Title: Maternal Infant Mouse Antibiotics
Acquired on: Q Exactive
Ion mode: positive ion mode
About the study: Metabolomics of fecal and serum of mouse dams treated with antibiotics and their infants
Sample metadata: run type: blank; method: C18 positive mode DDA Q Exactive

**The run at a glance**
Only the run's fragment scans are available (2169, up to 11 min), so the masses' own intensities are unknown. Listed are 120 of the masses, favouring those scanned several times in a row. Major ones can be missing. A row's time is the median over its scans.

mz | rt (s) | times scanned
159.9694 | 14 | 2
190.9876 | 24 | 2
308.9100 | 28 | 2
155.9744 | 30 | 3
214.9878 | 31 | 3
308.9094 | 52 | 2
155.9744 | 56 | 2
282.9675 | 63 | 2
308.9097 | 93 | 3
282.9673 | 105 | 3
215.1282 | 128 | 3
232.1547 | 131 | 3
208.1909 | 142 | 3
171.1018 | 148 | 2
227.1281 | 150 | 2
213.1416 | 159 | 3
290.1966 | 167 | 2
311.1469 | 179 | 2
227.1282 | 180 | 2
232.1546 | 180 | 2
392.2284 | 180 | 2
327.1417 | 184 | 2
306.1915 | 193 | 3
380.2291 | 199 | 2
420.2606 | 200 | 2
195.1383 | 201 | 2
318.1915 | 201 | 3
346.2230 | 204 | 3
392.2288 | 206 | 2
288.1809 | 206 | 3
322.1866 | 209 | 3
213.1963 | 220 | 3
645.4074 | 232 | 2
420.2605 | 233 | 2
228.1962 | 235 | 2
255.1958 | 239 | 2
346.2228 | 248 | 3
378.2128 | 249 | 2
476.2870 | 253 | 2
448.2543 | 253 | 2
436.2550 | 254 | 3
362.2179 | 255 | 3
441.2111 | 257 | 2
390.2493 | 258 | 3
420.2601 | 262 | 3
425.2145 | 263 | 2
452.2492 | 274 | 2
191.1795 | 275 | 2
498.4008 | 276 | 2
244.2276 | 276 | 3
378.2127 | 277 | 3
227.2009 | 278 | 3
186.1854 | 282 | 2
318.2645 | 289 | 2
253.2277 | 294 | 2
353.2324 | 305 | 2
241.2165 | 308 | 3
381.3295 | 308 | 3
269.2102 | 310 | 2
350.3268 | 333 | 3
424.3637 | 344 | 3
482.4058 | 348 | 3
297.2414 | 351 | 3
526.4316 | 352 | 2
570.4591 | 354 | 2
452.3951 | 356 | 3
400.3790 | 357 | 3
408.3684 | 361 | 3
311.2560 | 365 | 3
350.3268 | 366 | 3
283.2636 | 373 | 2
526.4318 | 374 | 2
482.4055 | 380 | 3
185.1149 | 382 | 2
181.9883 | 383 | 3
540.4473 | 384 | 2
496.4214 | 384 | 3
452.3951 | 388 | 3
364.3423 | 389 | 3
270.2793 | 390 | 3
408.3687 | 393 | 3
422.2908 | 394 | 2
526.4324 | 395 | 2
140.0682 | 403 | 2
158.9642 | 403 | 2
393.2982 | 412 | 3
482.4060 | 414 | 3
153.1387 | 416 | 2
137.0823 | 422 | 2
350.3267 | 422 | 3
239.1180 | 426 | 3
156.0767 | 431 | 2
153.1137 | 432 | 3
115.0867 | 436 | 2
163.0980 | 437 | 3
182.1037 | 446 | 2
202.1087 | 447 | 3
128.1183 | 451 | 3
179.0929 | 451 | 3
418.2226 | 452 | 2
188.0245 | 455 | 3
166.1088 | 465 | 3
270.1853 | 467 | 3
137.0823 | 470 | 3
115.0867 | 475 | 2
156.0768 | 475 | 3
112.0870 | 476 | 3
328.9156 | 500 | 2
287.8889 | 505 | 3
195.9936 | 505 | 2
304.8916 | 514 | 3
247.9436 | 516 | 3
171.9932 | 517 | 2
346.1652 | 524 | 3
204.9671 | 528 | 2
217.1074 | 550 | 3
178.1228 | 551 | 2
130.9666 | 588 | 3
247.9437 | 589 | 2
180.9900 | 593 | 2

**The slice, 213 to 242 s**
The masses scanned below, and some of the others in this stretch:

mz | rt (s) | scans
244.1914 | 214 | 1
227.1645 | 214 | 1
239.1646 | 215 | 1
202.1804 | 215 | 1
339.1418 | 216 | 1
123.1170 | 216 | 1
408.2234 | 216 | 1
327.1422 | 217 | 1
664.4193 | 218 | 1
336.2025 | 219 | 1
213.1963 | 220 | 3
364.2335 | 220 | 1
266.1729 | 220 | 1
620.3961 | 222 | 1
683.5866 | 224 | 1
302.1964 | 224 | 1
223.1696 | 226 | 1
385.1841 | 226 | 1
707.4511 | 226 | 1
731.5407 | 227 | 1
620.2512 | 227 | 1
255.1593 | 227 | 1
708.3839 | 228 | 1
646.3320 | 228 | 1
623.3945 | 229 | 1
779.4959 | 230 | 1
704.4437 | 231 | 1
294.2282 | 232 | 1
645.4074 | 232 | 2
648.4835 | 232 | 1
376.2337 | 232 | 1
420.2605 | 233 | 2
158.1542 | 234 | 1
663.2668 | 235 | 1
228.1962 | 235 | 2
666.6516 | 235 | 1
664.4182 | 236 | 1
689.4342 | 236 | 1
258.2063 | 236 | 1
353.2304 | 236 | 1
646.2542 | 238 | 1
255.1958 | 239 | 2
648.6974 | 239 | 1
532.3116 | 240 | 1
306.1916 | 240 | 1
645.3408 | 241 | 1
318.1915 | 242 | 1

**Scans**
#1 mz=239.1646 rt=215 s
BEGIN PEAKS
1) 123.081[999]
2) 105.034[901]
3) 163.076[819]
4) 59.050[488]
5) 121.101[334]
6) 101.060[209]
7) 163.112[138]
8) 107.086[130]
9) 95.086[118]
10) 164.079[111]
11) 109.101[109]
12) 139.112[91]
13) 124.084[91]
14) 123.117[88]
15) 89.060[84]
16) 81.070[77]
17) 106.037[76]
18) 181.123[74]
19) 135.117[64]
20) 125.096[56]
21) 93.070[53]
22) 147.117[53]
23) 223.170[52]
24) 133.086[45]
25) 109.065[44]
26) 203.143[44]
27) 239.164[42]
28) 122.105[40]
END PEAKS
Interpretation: Best ion formula, uncertain: C14H23O3+. Estimated probability 0.59.
Peak assignments: 59.050 C3H7O+ (C11H16O2 lost) | 81.070 C6H9+ (C8H14O3 lost) | 93.070 C7H9+ (C7H14O3 lost) | 95.086 C7H11+ (C7H12O3 lost) | 101.060 C5H9O2+ (C9H14O lost) | 105.034 C7H5O+ | 107.086 C8H11+ (C6H12O3 lost) | 109.065 C7H9O+ (C7H14O2 lost) | 109.101 C8H13+ (C6H10O3 lost) | 121.101 C9H13+ (C5H10O3 lost) | 123.117 C9H15+ (C5H8O3 lost) | 125.096 C8H13O+ (C6H10O2 lost) | 135.117 C10H15+ (C4H8O3 lost) | 139.112 C9H15O+ (C5H8O2 lost) | 147.117 C11H15+ (C3H8O3 lost) | 163.112 C11H15O+ (C3H8O2 lost) | 181.123 C11H17O2+ (C3H6O lost) | 203.143 C14H19O+ (2 H2O lost) | 239.164 C14H23O3+ precursor
Ranked candidates for C14H22O3 [M+H]+: 2-[(3S,4R)-4-methyl-2-oxo-3-(3-oxobutyl)cyclohexyl]propanal, CC(=O)CCC1C(=O)C(C(C)C=O)CCC1C (10%) | 2,6-dimethyl-2,6-bis(2-oxopropyl)cyclohexan-1-one, CC(=O)CC1(C)CCCC(C)(CC(C)=O)C1=O (6%) | not listed (84%)

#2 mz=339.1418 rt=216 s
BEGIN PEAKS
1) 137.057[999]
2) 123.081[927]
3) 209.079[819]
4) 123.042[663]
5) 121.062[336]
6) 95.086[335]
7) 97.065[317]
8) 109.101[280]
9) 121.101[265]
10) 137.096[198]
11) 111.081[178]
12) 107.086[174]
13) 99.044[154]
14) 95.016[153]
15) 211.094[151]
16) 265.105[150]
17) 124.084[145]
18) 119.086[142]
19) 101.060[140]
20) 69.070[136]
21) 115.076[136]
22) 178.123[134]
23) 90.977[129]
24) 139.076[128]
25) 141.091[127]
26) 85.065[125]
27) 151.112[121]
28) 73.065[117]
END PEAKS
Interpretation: Best ion formula, uncertain: C15H24NaO7+. Estimated probability 0.73.
Peak assignments: 69.070 C5H9+ | 73.065 C4H9O+ | 85.065 C5H9O+ | 95.086 C7H11+ | 97.065 C6H9O+ | 99.044 C5H7O2+ | 101.060 C5H9O2+ | 107.086 C8H11+ | 109.101 C8H13+ | 111.081 C7H11O+ | 115.076 C6H11O2+ | 119.086 C9H11+ | 121.062 C6H10NaO+ | 121.101 C9H13+ | 123.042 C5H8NaO2+ | 137.057 C6H10NaO2+ | 137.096 C9H13O+ | 139.076 C8H11O2+ | 141.091 C8H13O2+ (C7H11NaO5 lost) | 151.112 C10H15O+ (C5H9NaO6 lost) | 209.079 C9H14NaO4+ (C6H10O3 lost) | 211.094 C9H16NaO4+ (C6H8O3 lost) | 265.105 C12H18NaO5+ (C3H6O2 lost)

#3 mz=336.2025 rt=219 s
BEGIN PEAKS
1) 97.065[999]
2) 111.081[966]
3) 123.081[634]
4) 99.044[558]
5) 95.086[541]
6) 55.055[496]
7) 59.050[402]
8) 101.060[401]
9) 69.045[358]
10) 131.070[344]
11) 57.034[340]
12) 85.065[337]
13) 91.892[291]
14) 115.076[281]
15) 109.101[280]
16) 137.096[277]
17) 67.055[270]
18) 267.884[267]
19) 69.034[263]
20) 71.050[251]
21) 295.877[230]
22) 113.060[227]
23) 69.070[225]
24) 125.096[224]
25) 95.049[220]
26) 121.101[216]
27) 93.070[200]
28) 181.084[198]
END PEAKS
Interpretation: Best ion formula, uncertain: C15H30NO7+. This ion alone may not settle the call. Estimated probability 0.82.
Peak assignments: 55.055 C4H7+ | 57.034 C3H5O+ | 59.050 C3H7O+ | 67.055 C5H7+ | 69.034 C4H5O+ | 69.070 C5H9+ | 71.050 C4H7O+ | 85.065 C5H9O+ | 93.070 C7H9+ | 95.049 C6H7O+ | 95.086 C7H11+ | 97.065 C6H9O+ | 99.044 C5H7O2+ | 101.060 C5H9O2+ | 109.101 C8H13+ | 111.081 C7H11O+ | 113.060 C6H9O2+ | 115.076 C6H11O2+ | 121.101 C9H13+ | 125.096 C8H13O+ | 131.070 C6H11O3+ | 137.096 C9H13O+

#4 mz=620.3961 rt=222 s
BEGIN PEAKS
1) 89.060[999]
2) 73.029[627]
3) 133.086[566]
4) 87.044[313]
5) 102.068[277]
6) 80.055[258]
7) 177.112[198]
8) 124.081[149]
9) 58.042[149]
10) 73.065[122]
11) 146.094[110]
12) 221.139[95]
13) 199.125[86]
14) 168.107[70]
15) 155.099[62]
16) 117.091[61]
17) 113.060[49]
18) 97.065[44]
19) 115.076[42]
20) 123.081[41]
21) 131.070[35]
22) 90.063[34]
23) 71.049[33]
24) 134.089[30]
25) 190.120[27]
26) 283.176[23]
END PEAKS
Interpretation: Small ions: 133.086 C6H13O3+, 117.091 C6H13O2+, 89.060 C4H9O2+, 87.044 C4H7O2+, 73.065 C4H9O+, 73.029 C3H5O2+.

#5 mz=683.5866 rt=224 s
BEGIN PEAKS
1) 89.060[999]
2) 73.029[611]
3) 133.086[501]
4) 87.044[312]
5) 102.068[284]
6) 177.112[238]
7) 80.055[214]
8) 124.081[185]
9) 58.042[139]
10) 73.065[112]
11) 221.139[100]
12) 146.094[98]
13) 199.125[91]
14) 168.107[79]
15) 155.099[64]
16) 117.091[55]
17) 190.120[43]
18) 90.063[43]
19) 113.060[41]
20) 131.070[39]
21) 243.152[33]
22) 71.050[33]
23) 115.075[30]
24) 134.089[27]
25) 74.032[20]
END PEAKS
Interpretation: Small ions: 133.086 C6H13O3+, 117.091 C6H13O2+, 89.060 C4H9O2+, 87.044 C4H7O2+, 73.065 C4H9O+, 73.029 C3H5O2+.

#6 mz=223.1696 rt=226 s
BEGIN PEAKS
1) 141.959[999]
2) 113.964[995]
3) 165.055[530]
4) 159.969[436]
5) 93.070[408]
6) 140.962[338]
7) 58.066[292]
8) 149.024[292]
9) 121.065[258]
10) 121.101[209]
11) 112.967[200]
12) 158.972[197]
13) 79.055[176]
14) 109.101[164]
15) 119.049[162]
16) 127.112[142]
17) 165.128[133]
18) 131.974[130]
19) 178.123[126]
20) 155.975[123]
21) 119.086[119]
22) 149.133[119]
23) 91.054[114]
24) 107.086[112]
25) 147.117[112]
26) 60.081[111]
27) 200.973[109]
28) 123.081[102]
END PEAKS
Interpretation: Best ion formula, uncertain: C14H23O2+. Some main peaks are unassigned, so the spectrum may be mixed.

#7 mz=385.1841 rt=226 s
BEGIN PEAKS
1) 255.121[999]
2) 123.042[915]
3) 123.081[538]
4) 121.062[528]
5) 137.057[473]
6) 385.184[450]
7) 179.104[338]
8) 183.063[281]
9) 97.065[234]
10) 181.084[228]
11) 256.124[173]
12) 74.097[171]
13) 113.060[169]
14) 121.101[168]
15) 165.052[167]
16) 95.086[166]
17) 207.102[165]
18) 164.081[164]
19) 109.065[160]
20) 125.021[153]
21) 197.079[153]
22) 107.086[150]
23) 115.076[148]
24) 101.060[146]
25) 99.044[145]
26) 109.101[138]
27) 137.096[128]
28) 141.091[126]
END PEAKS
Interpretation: Likely formula C17H30O8 ([M+Na]+, ion C17H30NaO8+). This ion alone may not settle the call. Estimated probability 0.79.
Peak assignments: 95.086 C7H11+ | 97.065 C6H9O+ | 99.044 C5H7O2+ | 101.060 C5H9O2+ | 107.086 C8H11+ | 109.065 C7H9O+ | 109.101 C8H13+ | 113.060 C6H9O2+ | 115.076 C6H11O2+ | 121.062 C6H10NaO+ | 121.101 C9H13+ | 123.042 C5H8NaO2+ | 125.021 C4H6NaO3+ | 137.057 C6H10NaO2+ | 137.096 C9H13O+ | 141.091 C8H13O2+ | 165.052 C7H10NaO3+ | 179.104 C9H16NaO2+ | 181.084 C8H14NaO3+ | 183.063 C7H12NaO4+ | 197.079 C8H14NaO4+ (C9H16O4 lost) | 207.102 C12H15O3+ | 255.121 C11H20NaO5+ (C6H10O3 lost) | 385.184 C17H30NaO8+ precursor

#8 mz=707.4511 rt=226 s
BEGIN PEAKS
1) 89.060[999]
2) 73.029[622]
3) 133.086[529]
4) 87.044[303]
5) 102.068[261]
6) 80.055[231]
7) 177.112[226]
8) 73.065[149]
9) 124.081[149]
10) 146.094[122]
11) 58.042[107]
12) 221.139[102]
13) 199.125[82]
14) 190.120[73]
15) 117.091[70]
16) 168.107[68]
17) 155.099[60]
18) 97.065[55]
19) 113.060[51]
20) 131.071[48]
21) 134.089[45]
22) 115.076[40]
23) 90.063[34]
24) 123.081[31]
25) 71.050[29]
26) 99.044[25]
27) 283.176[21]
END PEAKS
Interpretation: Small ions: 133.086 C6H13O3+, 117.091 C6H13O2+, 113.060 C6H9O2+, 97.065 C6H9O+, 89.060 C4H9O2+, 87.044 C4H7O2+, 73.065 C4H9O+, 73.029 C3H5O2+.

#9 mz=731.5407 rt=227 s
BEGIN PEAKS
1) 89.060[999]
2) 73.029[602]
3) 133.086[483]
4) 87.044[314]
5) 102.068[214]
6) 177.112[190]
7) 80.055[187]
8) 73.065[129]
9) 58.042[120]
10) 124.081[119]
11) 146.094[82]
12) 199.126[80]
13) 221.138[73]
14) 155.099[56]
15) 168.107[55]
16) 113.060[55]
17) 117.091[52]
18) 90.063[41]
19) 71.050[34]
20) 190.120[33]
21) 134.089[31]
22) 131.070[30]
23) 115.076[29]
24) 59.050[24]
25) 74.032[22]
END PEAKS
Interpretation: Small ions: 133.086 C6H13O3+, 117.091 C6H13O2+, 113.060 C6H9O2+, 89.060 C4H9O2+, 87.044 C4H7O2+, 73.065 C4H9O+, 73.029 C3H5O2+.

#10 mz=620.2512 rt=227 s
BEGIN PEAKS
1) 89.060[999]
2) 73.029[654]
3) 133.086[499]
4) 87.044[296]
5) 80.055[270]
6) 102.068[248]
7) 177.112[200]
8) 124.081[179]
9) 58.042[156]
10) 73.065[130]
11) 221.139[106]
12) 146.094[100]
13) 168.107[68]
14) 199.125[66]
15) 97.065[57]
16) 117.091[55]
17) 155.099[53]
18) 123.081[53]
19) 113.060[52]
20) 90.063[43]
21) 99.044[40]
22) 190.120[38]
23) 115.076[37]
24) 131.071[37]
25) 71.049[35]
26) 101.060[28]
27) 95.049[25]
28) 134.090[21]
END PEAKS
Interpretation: Small ions: 133.086 C6H13O3+, 117.091 C6H13O2+, 113.060 C6H9O2+, 97.065 C6H9O+, 89.060 C4H9O2+, 87.044 C4H7O2+, 73.065 C4H9O+, 73.029 C3H5O2+.

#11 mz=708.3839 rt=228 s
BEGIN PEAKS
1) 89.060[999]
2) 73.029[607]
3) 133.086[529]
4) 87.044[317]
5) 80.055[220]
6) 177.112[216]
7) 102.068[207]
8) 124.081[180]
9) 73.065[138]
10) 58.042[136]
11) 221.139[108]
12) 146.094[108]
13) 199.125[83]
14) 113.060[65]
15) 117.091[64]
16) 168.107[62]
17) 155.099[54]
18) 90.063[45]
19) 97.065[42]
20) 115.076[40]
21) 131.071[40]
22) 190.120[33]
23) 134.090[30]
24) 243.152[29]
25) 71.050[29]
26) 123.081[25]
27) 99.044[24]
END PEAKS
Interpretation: Small ions: 133.086 C6H13O3+, 117.091 C6H13O2+, 113.060 C6H9O2+, 89.060 C4H9O2+, 87.044 C4H7O2+, 73.065 C4H9O+, 73.029 C3H5O2+.

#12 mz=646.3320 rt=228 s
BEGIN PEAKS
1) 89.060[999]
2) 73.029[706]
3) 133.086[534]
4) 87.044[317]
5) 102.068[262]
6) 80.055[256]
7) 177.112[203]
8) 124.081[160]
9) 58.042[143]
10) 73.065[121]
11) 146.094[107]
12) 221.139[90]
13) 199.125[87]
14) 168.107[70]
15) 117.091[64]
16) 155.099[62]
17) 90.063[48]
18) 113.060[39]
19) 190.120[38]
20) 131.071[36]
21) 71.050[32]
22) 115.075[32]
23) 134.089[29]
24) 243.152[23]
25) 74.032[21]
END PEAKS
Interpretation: Small ions: 133.086 C6H13O3+, 117.091 C6H13O2+, 89.060 C4H9O2+, 87.044 C4H7O2+, 73.065 C4H9O+, 73.029 C3H5O2+.

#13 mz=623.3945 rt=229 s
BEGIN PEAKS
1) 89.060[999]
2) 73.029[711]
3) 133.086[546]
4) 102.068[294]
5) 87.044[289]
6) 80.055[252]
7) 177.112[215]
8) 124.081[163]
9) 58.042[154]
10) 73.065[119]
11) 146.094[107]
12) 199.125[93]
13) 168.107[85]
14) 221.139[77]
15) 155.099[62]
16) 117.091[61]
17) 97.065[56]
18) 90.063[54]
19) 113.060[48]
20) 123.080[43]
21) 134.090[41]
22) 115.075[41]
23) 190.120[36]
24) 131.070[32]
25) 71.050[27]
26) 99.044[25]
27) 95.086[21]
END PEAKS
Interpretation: Small ions: 133.086 C6H13O3+, 117.091 C6H13O2+, 97.065 C6H9O+, 89.060 C4H9O2+, 87.044 C4H7O2+, 73.065 C4H9O+, 73.029 C3H5O2+.

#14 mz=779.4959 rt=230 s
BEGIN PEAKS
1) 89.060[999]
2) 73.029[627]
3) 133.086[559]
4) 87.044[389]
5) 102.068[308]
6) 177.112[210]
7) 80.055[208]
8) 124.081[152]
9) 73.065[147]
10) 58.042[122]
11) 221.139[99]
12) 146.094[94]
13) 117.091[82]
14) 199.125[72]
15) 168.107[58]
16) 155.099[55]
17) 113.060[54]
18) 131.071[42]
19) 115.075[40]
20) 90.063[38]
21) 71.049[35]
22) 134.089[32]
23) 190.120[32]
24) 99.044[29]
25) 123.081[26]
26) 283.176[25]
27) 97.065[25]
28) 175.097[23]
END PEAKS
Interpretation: Small ions: 133.086 C6H13O3+, 117.091 C6H13O2+, 113.060 C6H9O2+, 89.060 C4H9O2+, 87.044 C4H7O2+, 73.065 C4H9O+, 73.029 C3H5O2+.

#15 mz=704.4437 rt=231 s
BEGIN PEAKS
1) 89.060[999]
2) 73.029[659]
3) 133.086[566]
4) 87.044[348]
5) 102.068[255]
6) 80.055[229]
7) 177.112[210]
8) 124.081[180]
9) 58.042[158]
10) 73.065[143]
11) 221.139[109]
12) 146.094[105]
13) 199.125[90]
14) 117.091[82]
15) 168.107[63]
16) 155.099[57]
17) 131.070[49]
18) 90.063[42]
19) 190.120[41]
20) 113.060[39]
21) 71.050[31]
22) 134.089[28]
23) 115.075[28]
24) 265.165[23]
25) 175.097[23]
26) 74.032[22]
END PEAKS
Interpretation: Small ions: 133.086 C6H13O3+, 117.091 C6H13O2+, 89.060 C4H9O2+, 87.044 C4H7O2+, 73.065 C4H9O+, 73.029 C3H5O2+.

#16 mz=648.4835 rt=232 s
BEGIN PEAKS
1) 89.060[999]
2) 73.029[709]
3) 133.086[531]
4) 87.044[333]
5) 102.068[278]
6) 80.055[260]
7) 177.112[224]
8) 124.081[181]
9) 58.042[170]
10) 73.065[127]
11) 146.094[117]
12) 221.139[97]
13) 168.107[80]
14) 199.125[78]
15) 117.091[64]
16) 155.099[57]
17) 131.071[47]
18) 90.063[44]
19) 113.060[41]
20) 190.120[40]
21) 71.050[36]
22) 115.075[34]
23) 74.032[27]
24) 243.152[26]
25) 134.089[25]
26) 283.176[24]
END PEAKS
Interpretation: Small ions: 133.086 C6H13O3+, 117.091 C6H13O2+, 89.060 C4H9O2+, 87.044 C4H7O2+, 73.065 C4H9O+, 73.029 C3H5O2+.

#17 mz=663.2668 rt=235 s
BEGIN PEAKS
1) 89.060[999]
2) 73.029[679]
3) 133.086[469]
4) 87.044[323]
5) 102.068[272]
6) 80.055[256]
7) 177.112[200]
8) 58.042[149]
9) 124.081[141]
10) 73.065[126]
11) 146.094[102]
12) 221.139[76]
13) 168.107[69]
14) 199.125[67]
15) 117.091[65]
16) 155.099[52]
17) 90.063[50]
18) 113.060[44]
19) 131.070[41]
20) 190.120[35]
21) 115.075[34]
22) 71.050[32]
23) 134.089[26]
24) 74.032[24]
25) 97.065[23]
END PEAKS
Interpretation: Small ions: 133.086 C6H13O3+, 117.091 C6H13O2+, 89.060 C4H9O2+, 87.044 C4H7O2+, 73.065 C4H9O+, 73.029 C3H5O2+.

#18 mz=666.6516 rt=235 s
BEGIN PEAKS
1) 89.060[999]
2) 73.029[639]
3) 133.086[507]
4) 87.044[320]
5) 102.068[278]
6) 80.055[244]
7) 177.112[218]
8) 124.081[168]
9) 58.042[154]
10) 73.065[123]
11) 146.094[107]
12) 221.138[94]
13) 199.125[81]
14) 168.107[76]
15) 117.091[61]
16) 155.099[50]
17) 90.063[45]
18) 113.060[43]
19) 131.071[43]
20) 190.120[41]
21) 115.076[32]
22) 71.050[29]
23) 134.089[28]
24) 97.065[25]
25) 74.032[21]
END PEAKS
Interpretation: Small ions: 133.086 C6H13O3+, 117.091 C6H13O2+, 89.060 C4H9O2+, 87.044 C4H7O2+, 73.065 C4H9O+, 73.029 C3H5O2+.

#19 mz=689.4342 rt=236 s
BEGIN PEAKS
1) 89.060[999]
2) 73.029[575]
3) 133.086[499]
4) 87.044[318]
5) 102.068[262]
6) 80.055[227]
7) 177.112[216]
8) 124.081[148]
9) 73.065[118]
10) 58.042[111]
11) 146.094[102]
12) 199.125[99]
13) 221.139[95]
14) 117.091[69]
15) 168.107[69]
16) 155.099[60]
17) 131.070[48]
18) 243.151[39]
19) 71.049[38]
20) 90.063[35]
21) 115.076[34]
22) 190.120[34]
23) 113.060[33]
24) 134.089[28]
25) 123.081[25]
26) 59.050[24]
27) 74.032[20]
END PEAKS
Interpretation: Best ion formula, uncertain: C32H65O15+. This spectrum alone may not be enough to confirm it. Estimated probability 0.60.
Peak assignments: 73.029 C3H5O2+ | 73.065 C4H9O+ | 87.044 C4H7O2+ | 89.060 C4H9O2+ | 117.091 C6H13O2+ | 131.070 C6H11O3+ | 133.086 C6H13O3+ | 177.112 C8H17O4+ | 221.139 C10H21O5+
Ranked candidates for C32H64O15 [M+H]+: C=CCOCCOCCOCCOCCOCCOCCOCCOCCOCCOCCOCCOCCOCCOCCOC (24%) | not listed (76%)

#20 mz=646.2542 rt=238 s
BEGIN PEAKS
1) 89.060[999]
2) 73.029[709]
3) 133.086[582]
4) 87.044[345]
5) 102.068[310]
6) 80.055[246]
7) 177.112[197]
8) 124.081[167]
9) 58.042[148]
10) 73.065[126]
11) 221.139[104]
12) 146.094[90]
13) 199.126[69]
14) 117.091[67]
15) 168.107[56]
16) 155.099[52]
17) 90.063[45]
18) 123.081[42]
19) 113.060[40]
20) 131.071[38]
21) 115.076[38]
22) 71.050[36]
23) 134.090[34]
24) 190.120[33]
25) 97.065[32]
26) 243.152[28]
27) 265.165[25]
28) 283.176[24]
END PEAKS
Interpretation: Small ions: 133.086 C6H13O3+, 117.091 C6H13O2+, 89.060 C4H9O2+, 87.044 C4H7O2+, 73.065 C4H9O+, 73.029 C3H5O2+.

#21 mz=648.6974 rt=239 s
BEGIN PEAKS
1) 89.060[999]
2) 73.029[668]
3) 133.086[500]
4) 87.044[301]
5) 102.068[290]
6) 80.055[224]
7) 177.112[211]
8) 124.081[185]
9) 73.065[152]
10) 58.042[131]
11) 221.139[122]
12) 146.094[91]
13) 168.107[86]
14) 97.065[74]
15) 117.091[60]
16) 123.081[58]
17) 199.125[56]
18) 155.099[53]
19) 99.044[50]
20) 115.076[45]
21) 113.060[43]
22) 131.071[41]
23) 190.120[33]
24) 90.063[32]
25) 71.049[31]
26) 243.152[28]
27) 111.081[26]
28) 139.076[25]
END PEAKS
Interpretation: Small ions: 133.086 C6H13O3+, 117.091 C6H13O2+, 97.065 C6H9O+, 89.060 C4H9O2+, 87.044 C4H7O2+, 73.065 C4H9O+, 73.029 C3H5O2+.

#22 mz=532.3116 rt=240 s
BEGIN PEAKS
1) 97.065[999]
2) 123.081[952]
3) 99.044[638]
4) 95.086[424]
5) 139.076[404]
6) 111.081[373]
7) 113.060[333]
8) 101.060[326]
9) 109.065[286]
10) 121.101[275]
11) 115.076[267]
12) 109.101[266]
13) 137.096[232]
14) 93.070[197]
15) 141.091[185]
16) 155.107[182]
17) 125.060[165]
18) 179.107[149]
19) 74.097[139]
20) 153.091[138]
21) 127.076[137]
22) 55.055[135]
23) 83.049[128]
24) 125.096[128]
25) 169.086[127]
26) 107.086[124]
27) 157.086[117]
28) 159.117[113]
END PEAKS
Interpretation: Tentative formulas, best first: C26H46NO10+ 0.78. Under C26H46NO10+: assigned ions: 179.107 C11H15O2+, 169.086 C9H13O3+, 159.117 C12H15+, 157.086 C8H13O3+, 155.107 C9H15O2+, 153.091 C9H13O2+, 141.091 C8H13O2+, 139.076 C8H11O2+, 137.096 C9H13O+, 127.076 C7H11O2+, 125.096 C8H13O+, 125.060 C7H9O2+, 121.101 C9H13+, 115.076 C6H11O2+, 113.060 C6H9O2+, 111.081 C7H11O+, 109.101 C8H13+, 109.065 C7H9O+, 107.086 C8H11+, 101.060 C5H9O2+, 99.044 C5H7O2+, 97.065 C6H9O+, 95.086 C7H11+, 93.070 C7H9+, 83.049 C5H7O+, 55.055 C4H7+.

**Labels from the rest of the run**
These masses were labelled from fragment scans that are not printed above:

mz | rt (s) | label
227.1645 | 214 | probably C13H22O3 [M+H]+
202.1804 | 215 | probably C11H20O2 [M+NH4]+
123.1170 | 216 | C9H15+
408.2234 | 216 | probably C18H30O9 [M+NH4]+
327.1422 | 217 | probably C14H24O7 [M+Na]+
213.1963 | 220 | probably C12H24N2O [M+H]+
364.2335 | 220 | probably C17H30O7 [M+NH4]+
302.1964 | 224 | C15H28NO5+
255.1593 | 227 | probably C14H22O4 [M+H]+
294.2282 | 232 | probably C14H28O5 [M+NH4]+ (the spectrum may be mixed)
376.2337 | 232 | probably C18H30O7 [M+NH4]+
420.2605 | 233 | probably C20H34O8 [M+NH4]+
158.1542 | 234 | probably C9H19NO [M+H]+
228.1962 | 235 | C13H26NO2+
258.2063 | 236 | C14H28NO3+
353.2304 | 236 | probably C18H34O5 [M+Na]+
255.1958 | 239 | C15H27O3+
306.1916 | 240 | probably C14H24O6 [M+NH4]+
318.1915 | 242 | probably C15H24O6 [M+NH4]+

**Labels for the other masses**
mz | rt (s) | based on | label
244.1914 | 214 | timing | probably [M+NH4]+ of the molecule that gives 227.1645 (C13H22O3)
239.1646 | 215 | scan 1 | tentatively C14H23O3+
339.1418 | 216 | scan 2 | tentatively C15H24NaO7+
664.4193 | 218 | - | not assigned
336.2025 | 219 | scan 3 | tentatively C15H30NO7+
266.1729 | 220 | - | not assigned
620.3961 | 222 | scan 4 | not assigned
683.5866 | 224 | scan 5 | not assigned
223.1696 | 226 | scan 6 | tentatively C14H23O2+ (the spectrum may be mixed)
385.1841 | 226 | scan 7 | probably C17H30O8 [M+Na]+
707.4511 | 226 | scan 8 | not assigned
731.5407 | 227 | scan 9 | not assigned
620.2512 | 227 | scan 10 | not assigned
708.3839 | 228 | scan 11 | not assigned
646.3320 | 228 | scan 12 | not assigned
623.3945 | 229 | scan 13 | not assigned
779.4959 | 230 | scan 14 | not assigned
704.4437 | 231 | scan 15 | not assigned
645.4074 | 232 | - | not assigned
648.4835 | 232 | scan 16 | not assigned
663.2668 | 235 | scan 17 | not assigned
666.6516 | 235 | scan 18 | not assigned
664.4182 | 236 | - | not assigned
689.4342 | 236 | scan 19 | tentatively C32H65O15+
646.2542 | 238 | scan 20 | not assigned
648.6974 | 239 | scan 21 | not assigned
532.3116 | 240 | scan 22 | not assigned
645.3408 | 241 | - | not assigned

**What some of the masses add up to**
- At 214 s, 2 masses probably come from one molecule, C13H22O3: 227.1645 [M+H]+ and 244.1914 [M+NH4]+.